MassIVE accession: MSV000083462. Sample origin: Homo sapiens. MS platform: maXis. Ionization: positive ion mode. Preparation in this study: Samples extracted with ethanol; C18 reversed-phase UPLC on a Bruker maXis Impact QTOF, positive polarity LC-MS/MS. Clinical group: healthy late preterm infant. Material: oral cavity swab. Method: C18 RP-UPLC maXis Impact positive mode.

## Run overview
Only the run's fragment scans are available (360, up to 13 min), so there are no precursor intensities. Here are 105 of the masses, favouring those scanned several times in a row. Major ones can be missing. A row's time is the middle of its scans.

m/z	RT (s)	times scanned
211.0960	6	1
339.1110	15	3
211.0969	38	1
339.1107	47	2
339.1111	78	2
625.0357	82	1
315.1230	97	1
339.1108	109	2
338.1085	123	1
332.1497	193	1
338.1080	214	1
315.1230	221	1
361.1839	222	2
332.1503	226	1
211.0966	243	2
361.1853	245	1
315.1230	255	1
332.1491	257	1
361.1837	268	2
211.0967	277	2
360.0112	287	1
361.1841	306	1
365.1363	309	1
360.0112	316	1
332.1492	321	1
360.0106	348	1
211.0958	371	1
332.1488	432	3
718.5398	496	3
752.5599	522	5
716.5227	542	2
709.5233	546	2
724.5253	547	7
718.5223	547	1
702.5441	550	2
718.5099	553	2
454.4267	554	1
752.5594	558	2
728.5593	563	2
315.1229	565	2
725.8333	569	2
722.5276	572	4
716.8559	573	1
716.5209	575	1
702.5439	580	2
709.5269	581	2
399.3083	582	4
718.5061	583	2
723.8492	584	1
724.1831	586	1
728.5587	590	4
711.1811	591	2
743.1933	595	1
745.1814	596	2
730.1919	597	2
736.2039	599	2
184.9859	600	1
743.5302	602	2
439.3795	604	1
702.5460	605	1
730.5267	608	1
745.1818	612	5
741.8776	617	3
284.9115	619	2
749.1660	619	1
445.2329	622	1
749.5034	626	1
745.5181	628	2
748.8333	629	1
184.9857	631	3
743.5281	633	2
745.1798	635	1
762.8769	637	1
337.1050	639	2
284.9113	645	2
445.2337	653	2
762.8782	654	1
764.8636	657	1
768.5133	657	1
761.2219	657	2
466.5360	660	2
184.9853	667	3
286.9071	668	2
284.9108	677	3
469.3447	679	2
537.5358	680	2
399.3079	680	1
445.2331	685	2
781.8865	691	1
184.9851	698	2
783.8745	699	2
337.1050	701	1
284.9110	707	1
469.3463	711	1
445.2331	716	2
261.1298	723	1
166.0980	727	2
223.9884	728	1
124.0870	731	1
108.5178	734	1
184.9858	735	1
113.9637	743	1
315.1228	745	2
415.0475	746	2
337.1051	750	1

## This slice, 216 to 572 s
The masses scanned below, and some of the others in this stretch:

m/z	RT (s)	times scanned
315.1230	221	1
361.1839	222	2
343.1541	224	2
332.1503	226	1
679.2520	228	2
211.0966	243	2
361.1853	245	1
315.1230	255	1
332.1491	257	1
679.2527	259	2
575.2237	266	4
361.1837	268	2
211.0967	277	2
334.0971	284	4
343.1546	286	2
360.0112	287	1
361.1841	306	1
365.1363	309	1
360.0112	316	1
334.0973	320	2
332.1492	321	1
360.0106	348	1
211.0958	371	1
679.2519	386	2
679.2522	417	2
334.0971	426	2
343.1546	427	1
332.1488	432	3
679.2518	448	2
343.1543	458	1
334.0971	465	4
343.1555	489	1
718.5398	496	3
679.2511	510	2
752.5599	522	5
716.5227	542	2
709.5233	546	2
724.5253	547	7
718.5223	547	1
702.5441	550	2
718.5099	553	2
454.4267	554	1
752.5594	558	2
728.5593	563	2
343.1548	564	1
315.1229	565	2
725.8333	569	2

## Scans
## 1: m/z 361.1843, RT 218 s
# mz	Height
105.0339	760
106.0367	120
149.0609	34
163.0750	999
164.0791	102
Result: Ion formula probably C20H26NO5+. The selected precursor is its M+1 isotope peak.

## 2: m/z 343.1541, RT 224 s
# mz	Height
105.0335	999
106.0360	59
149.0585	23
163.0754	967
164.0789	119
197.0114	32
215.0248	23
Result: Tentatively Di(propylene glycol) dibenzoate, CC(COCC(C)OC(=O)c1ccccc1)OC(=O)c1ccccc1 (C20H22O5, [M+H]+).
Candidates for C20H22O5 [M+H]+, with the chance of each: Di(propylene glycol) dibenzoate, CC(COCC(C)OC(=O)c1ccccc1)OC(=O)c1ccccc1 (0.61); 2-(2-benzoyloxypropoxy)propyl benzoate, CC(COC(=O)c1ccccc1)OCC(C)OC(=O)c1ccccc1 (0.11); 3-(3-benzoyloxypropoxy)propyl benzoate, O=C(OCCCOCCCOC(=O)c1ccccc1)c1ccccc1 (0.10); 2-(1-benzoyloxypropan-2-yloxy)propyl benzoate, CC(COC(=O)c1ccccc1)OC(C)COC(=O)c1ccccc1 (0.09); other (0.09)
Fragment ions: m/z 105.0335 C7H5O+; m/z 163.0754 C10H11O2+

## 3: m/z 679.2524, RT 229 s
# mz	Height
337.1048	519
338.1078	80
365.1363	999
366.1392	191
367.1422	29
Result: Tentative formulas, best first: C33H43O15+ 0.08. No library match.

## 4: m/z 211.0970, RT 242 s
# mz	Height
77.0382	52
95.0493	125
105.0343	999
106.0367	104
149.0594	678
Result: [M+H]+ of C11H14O4, probably 2-(2-Hydroxyethoxy)ethyl benzoate, O=C(OCCOCCO)c1ccccc1. Likely class: Benzene and substituted derivatives.
Candidates for C11H14O4 [M+H]+, with the chance of each: 2-(2-Hydroxyethoxy)ethyl benzoate, O=C(OCCOCCO)c1ccccc1 (0.75); other (0.25)
Fragment ions: m/z 77.0382 C6H5+ phenyl; m/z 95.0493 C6H7O+; m/z 105.0343 C7H5O+ benzoyl; m/z 149.0594 C9H9O2+ (*CCOC(=O)c1ccccc1)

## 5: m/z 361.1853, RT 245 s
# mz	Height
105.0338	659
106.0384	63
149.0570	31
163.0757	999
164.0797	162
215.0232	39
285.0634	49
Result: Ion formula probably C20H26NO5+. The selected precursor is its M+1 isotope peak.

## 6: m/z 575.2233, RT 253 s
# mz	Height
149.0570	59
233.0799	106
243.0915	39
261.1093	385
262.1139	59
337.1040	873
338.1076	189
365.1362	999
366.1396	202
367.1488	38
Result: Likely formula C31H36O9 ([M+Na]+, ion C31H36NaO9+).
Fragment ions: m/z 149.0570 C7H10NaO2+; m/z 261.1093 C13H18NaO4+

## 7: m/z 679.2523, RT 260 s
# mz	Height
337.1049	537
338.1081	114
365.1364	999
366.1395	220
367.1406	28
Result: Tentative formulas, best first: C33H43O15+ 0.08. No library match.

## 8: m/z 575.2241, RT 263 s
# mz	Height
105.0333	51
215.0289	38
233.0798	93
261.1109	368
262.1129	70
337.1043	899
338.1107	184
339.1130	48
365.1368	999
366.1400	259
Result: Likely formula C31H36O9 ([M+Na]+, ion C31H36NaO9+).
Fragment ions: m/z 105.0333 C7H5O+

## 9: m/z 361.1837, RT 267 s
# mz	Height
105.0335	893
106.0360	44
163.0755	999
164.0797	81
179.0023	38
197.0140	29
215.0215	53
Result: Tentatively Di(propylene glycol) dibenzoate, CC(COCC(C)OC(=O)c1ccccc1)OC(=O)c1ccccc1 (C20H22O5, [M+NH4]+). The selected precursor is its M+1 isotope peak.

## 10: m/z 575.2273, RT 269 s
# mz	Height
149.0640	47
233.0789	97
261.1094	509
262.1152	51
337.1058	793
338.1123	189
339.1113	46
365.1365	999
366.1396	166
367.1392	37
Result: Likely formula C31H36O9 ([M+Na]+, ion C31H36NaO9+).
Fragment ions: m/z 261.1094 C13H18NaO4+

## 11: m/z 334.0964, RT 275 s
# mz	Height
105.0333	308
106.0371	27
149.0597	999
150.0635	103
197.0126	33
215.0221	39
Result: No confident formula. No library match.

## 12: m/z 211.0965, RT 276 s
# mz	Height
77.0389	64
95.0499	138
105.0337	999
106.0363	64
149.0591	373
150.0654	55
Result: [M+H]+ of C11H14O4, probably 2-(2-Hydroxyethoxy)ethyl benzoate, O=C(OCCOCCO)c1ccccc1.
Candidates for C11H14O4 [M+H]+, with the chance of each: 2-(2-Hydroxyethoxy)ethyl benzoate, O=C(OCCOCCO)c1ccccc1 (0.75); other (0.25)
Fragment ions: m/z 77.0389 C6H5+ phenyl; m/z 95.0499 C6H7O+; m/z 105.0337 C7H5O+ benzoyl; m/z 149.0591 C9H9O2+ (*CCOC(=O)c1ccccc1)

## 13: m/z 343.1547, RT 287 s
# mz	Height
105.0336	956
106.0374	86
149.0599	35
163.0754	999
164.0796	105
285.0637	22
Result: Tentatively Di(propylene glycol) dibenzoate, CC(COCC(C)OC(=O)c1ccccc1)OC(=O)c1ccccc1 (C20H22O5, [M+H]+).
Candidates for C20H22O5 [M+H]+, with the chance of each: Di(propylene glycol) dibenzoate, CC(COCC(C)OC(=O)c1ccccc1)OC(=O)c1ccccc1 (0.61); 2-(2-benzoyloxypropoxy)propyl benzoate, CC(COC(=O)c1ccccc1)OCC(C)OC(=O)c1ccccc1 (0.11); 3-(3-benzoyloxypropoxy)propyl benzoate, O=C(OCCCOCCCOC(=O)c1ccccc1)c1ccccc1 (0.10); 2-(1-benzoyloxypropan-2-yloxy)propyl benzoate, CC(COC(=O)c1ccccc1)OC(C)COC(=O)c1ccccc1 (0.09); other (0.09)
Fragment ions: m/z 105.0336 C7H5O+; m/z 163.0754 C10H11O2+

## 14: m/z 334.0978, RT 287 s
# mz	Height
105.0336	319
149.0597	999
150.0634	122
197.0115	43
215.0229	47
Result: No confident formula. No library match.

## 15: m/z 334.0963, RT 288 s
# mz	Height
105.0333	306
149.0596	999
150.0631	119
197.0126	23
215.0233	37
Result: No confident formula. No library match.

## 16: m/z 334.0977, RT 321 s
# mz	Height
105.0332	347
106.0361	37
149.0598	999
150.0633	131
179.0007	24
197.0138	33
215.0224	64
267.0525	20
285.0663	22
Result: No confident formula. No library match.

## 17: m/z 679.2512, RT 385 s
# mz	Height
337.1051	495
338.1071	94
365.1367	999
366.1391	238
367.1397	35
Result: Tentatively 2-(2-benzoyloxyethoxy)ethyl 4-methylbenzoate, Cc1ccc(C(=O)OCCOCCOC(=O)c2ccccc2)cc1 (C19H20O5, [2M+Na]+). Likely class: Benzene and substituted derivatives. This ion alone may not settle the call.

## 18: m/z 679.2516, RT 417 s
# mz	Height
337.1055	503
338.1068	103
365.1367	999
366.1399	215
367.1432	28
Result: Tentative formulas, best first: C40H39O10+ 0.14. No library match.

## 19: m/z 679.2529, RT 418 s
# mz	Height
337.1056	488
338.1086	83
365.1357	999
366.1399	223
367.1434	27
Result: Tentative formulas, best first: C40H39O10+ 0.13. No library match.

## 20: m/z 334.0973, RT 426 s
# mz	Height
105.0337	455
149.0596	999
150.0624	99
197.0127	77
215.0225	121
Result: No confident formula. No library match.

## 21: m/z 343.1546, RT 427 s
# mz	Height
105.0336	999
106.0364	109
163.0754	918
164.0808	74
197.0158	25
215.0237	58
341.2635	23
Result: Tentatively Di(propylene glycol) dibenzoate, CC(COCC(C)OC(=O)c1ccccc1)OC(=O)c1ccccc1 (C20H22O5, [M+H]+).
Candidates for C20H22O5 [M+H]+, with the chance of each: Di(propylene glycol) dibenzoate, CC(COCC(C)OC(=O)c1ccccc1)OC(=O)c1ccccc1 (0.60); 2-(2-benzoyloxypropoxy)propyl benzoate, CC(COC(=O)c1ccccc1)OCC(C)OC(=O)c1ccccc1 (0.11); 3-(3-benzoyloxypropoxy)propyl benzoate, O=C(OCCCOCCCOC(=O)c1ccccc1)c1ccccc1 (0.10); 2-(1-benzoyloxypropan-2-yloxy)propyl benzoate, CC(COC(=O)c1ccccc1)OC(C)COC(=O)c1ccccc1 (0.09); other (0.10)
Fragment ions: m/z 105.0336 C7H5O+; m/z 163.0754 C10H11O2+

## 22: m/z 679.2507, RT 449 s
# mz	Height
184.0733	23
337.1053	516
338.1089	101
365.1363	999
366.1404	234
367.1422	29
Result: Tentative formulas, best first: C40H39O10+ 0.09. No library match.

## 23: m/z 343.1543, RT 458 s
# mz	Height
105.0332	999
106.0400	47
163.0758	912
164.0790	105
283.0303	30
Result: Tentatively Di(propylene glycol) dibenzoate, CC(COCC(C)OC(=O)c1ccccc1)OC(=O)c1ccccc1 (C20H22O5, [M+H]+).
Candidates for C20H22O5 [M+H]+, with the chance of each: Di(propylene glycol) dibenzoate, CC(COCC(C)OC(=O)c1ccccc1)OC(=O)c1ccccc1 (0.61); 2-(2-benzoyloxypropoxy)propyl benzoate, CC(COC(=O)c1ccccc1)OCC(C)OC(=O)c1ccccc1 (0.11); 3-(3-benzoyloxypropoxy)propyl benzoate, O=C(OCCCOCCCOC(=O)c1ccccc1)c1ccccc1 (0.10); 2-(1-benzoyloxypropan-2-yloxy)propyl benzoate, CC(COC(=O)c1ccccc1)OC(C)COC(=O)c1ccccc1 (0.09); other (0.09)
Fragment ions: m/z 105.0332 C7H5O+; m/z 163.0758 C10H11O2+

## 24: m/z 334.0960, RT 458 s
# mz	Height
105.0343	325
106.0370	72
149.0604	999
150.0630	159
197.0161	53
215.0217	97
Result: Tentative formulas, best first: C15H17N3O4P+ 0.08. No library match.

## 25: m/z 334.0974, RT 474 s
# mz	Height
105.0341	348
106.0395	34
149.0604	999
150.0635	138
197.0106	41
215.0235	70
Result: No confident formula. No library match.

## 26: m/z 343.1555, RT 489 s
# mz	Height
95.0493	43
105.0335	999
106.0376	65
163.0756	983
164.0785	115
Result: Tentatively Di(propylene glycol) dibenzoate, CC(COCC(C)OC(=O)c1ccccc1)OC(=O)c1ccccc1 (C20H22O5, [M+H]+).
Candidates for C20H22O5 [M+H]+, with the chance of each: Di(propylene glycol) dibenzoate, CC(COCC(C)OC(=O)c1ccccc1)OC(=O)c1ccccc1 (0.61); 2-(2-benzoyloxypropoxy)propyl benzoate, CC(COC(=O)c1ccccc1)OCC(C)OC(=O)c1ccccc1 (0.11); 3-(3-benzoyloxypropoxy)propyl benzoate, O=C(OCCCOCCCOC(=O)c1ccccc1)c1ccccc1 (0.10); 2-(1-benzoyloxypropan-2-yloxy)propyl benzoate, CC(COC(=O)c1ccccc1)OC(C)COC(=O)c1ccccc1 (0.09); other (0.09)
Fragment ions: m/z 95.0493 C6H7O+; m/z 105.0335 C7H5O+; m/z 163.0756 C10H11O2+

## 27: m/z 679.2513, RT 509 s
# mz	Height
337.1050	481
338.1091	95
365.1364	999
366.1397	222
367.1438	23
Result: Tentative formulas, best first: C40H39O10+ 0.13. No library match.

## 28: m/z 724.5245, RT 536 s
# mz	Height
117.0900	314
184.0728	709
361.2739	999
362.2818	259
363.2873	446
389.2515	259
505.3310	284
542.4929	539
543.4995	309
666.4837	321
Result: Ion formula probably C41H75NO7P+.
Fragment ions: m/z 117.0900 C6H13O2+; m/z 184.0728 C5H15NO4P+; m/z 361.2739 C23H37O3+; m/z 363.2873 C23H39O3+; m/z 505.3310 C26H50O7P+; m/z 542.4929 C36H64NO2+; m/z 666.4837 C38H69NO6P+ loss of C3H6O

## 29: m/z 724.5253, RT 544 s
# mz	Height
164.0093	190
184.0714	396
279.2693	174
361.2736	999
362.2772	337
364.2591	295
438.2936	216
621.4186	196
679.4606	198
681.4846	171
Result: Ion formula probably C41H75NO7P+.
Fragment ions: m/z 164.0093 C4H7NO4P+; m/z 279.2693 C19H35O+; m/z 361.2736 C23H37O3+; m/z 364.2591 C18H39NO4P+; m/z 438.2936 C21H45NO6P+; m/z 681.4846 C39H70O7P+ loss of C2H5N

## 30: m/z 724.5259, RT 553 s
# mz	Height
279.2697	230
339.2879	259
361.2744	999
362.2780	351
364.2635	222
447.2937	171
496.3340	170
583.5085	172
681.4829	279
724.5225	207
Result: Ion formula probably C39H76NNaO7P+. This ion alone may not settle the call.
Fragment ions: m/z 583.5085 C37H68NaO3+; m/z 681.4829 C37H71NaO7P+ loss of C2H5N; m/z 724.5225 precursor

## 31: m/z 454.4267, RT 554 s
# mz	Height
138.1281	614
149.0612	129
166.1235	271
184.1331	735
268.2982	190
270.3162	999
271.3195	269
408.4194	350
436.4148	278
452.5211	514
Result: Tentatively 10-(octadecylamino)-10-oxodecanoic acid, CCCCCCCCCCCCCCCCCCNC(=O)CCCCCCCCC(=O)O or a related isomer (C28H55NO3, [M+H]+). Likely class: Fatty Acyls. A better scan would help confirm this.
Fragment ions: m/z 138.1281 C9H16N+; m/z 166.1235 C10H16NO+; m/z 184.1331 C10H18NO2+; m/z 268.2982 C18H38N+; m/z 270.3162 C18H40N+; m/z 408.4194 C27H54NO+ loss of CH2O2; m/z 436.4148 C28H54NO2+ loss of H2O

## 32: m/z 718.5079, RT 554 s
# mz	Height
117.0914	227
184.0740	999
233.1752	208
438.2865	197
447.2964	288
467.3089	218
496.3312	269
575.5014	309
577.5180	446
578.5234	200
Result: No confident formula. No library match.

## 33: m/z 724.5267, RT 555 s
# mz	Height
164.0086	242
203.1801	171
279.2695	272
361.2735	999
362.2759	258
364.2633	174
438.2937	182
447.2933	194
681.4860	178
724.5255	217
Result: Ion formula probably C41H75NO7P+.
Fragment ions: m/z 203.1801 C15H23+; m/z 279.2695 C19H35O+; m/z 361.2735 C23H37O3+; m/z 438.2937 C21H45NO6P+; m/z 681.4860 C39H70O7P+ loss of C2H5N; m/z 724.5255 precursor

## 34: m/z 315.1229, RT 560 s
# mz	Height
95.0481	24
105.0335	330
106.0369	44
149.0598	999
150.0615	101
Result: Likely Diethylene glycol dibenzoate, O=C(OCCOCCOC(=O)c1ccccc1)c1ccccc1 or a close isomer (C18H18O5, [M+H]+).
Candidates for C18H18O5 [M+H]+, with the chance of each: Diethylene glycol dibenzoate, O=C(OCCOCCOC(=O)c1ccccc1)c1ccccc1 (0.42); other (0.58)
Fragment ions: m/z 105.0335 C7H5O+; m/z 149.0598 C9H9O2+

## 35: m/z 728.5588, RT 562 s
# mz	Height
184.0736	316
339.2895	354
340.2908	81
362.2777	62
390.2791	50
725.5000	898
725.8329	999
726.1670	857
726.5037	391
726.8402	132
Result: Ion formula probably C41H79NO7P+. Much of the strong signal is not assigned to this ion.

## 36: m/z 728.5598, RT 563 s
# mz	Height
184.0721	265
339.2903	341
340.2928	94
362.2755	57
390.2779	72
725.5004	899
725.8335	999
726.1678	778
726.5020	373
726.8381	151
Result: Ion formula probably C41H79NO7P+. Much of the strong signal is not assigned to this ion.

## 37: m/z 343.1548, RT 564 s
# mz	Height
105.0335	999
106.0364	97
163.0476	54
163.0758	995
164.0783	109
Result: Tentatively Di(propylene glycol) dibenzoate, CC(COCC(C)OC(=O)c1ccccc1)OC(=O)c1ccccc1 (C20H22O5, [M+H]+).
Candidates for C20H22O5 [M+H]+, with the chance of each: Di(propylene glycol) dibenzoate, CC(COCC(C)OC(=O)c1ccccc1)OC(=O)c1ccccc1 (0.61); 2-(2-benzoyloxypropoxy)propyl benzoate, CC(COC(=O)c1ccccc1)OCC(C)OC(=O)c1ccccc1 (0.11); 3-(3-benzoyloxypropoxy)propyl benzoate, O=C(OCCCOCCCOC(=O)c1ccccc1)c1ccccc1 (0.10); 2-(1-benzoyloxypropan-2-yloxy)propyl benzoate, CC(COC(=O)c1ccccc1)OC(C)COC(=O)c1ccccc1 (0.09); other (0.09)
Fragment ions: m/z 105.0335 C7H5O+; m/z 163.0758 C10H11O2+

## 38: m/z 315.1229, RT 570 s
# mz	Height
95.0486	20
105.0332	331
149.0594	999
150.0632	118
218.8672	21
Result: Likely Diethylene glycol dibenzoate, O=C(OCCOCCOC(=O)c1ccccc1)c1ccccc1 or a close isomer (C18H18O5, [M+H]+).
Candidates for C18H18O5 [M+H]+, with the chance of each: Diethylene glycol dibenzoate, O=C(OCCOCCOC(=O)c1ccccc1)c1ccccc1 (0.42); other (0.58)
Fragment ions: m/z 105.0332 C7H5O+; m/z 149.0594 C9H9O2+

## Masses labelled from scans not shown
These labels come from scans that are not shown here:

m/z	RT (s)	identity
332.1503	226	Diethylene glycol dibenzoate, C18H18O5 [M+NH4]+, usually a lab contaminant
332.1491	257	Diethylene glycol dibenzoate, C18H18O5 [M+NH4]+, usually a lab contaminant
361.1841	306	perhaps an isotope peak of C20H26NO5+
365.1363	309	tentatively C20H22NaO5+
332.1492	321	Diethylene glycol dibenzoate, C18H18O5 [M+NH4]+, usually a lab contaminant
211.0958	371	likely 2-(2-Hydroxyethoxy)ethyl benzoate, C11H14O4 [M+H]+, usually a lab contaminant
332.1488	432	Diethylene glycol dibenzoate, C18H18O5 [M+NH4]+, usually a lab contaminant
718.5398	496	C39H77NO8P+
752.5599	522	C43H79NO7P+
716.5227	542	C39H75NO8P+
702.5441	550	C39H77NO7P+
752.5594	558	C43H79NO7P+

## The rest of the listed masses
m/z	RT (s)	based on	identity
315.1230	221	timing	probably [M+H]+ of the molecule that gives 332.1503 (Diethylene glycol dibenzoate), usually a lab contaminant
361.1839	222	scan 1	perhaps an isotope peak of C20H26NO5+
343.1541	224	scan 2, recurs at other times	tentatively Di(propylene glycol) dibenzoate, C20H22O5 [M+H]+, usually a lab contaminant (perhaps background, or a peak's tail)
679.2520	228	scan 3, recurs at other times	unassigned (perhaps background, or a peak's tail)
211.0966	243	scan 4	likely 2-(2-Hydroxyethoxy)ethyl benzoate, C11H14O4 [M+H]+, usually a lab contaminant
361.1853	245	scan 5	perhaps an isotope peak of C20H26NO5+
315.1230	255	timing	probably [M+H]+ of the molecule that gives 332.1491 (Diethylene glycol dibenzoate), usually a lab contaminant
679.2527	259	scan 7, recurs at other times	unassigned (perhaps background, or a peak's tail)
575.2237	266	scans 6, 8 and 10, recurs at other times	probably C31H36O9 [M+Na]+ (perhaps background, or a peak's tail)
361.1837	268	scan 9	perhaps an isotope peak of C20H26NO5+
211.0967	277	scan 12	likely 2-(2-Hydroxyethoxy)ethyl benzoate, C11H14O4 [M+H]+, usually a lab contaminant
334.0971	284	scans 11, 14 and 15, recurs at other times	unassigned (perhaps background, or a peak's tail)
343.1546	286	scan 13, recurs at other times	tentatively Di(propylene glycol) dibenzoate, C20H22O5 [M+H]+, usually a lab contaminant (perhaps background, or a peak's tail)
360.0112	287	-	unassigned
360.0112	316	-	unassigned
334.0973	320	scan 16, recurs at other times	unassigned (perhaps background, or a peak's tail)
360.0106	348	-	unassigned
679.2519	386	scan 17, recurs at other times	tentatively 2-(2-benzoyloxyethoxy)ethyl 4-methylbenzoate, C19H20O5 [2M+Na]+, usually a lab contaminant (perhaps background, or a peak's tail)
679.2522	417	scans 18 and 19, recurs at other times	unassigned (perhaps background, or a peak's tail)
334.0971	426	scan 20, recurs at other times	unassigned (perhaps background, or a peak's tail)
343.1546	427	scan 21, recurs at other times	tentatively Di(propylene glycol) dibenzoate, C20H22O5 [M+H]+, usually a lab contaminant (perhaps background, or a peak's tail)
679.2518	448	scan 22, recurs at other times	unassigned (perhaps background, or a peak's tail)
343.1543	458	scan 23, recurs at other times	tentatively Di(propylene glycol) dibenzoate, C20H22O5 [M+H]+, usually a lab contaminant (perhaps background, or a peak's tail)
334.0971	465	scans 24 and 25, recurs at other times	unassigned (perhaps background, or a peak's tail)
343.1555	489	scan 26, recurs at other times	tentatively Di(propylene glycol) dibenzoate, C20H22O5 [M+H]+, usually a lab contaminant (perhaps background, or a peak's tail)
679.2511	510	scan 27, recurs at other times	unassigned (perhaps background, or a peak's tail)
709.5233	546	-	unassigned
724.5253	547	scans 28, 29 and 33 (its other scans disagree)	tentatively C41H75NO7P+
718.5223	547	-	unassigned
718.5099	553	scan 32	unassigned
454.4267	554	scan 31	tentatively 10-(octadecylamino)-10-oxodecanoic acid or an isomer, C28H55NO3 [M+H]+, usually a lab contaminant
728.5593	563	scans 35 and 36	tentatively C41H79NO7P+ (the spectrum may be mixed)
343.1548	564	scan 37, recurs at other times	tentatively Di(propylene glycol) dibenzoate, C20H22O5 [M+H]+, usually a lab contaminant (perhaps background, or a peak's tail)
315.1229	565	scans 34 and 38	likely Diethylene glycol dibenzoate or an isomer, C18H18O5 [M+H]+, usually a lab contaminant
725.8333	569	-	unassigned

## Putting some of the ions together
- At 226 s, 2 masses probably come from one molecule, Diethylene glycol dibenzoate (C18H18O5), usually a lab contaminant: 332.1503 [M+NH4]+ and 315.1230 [M+H]+.
- At 257 s, 2 masses probably come from one molecule, Diethylene glycol dibenzoate (C18H18O5), usually a lab contaminant: 332.1491 [M+NH4]+ and 315.1230 [M+H]+.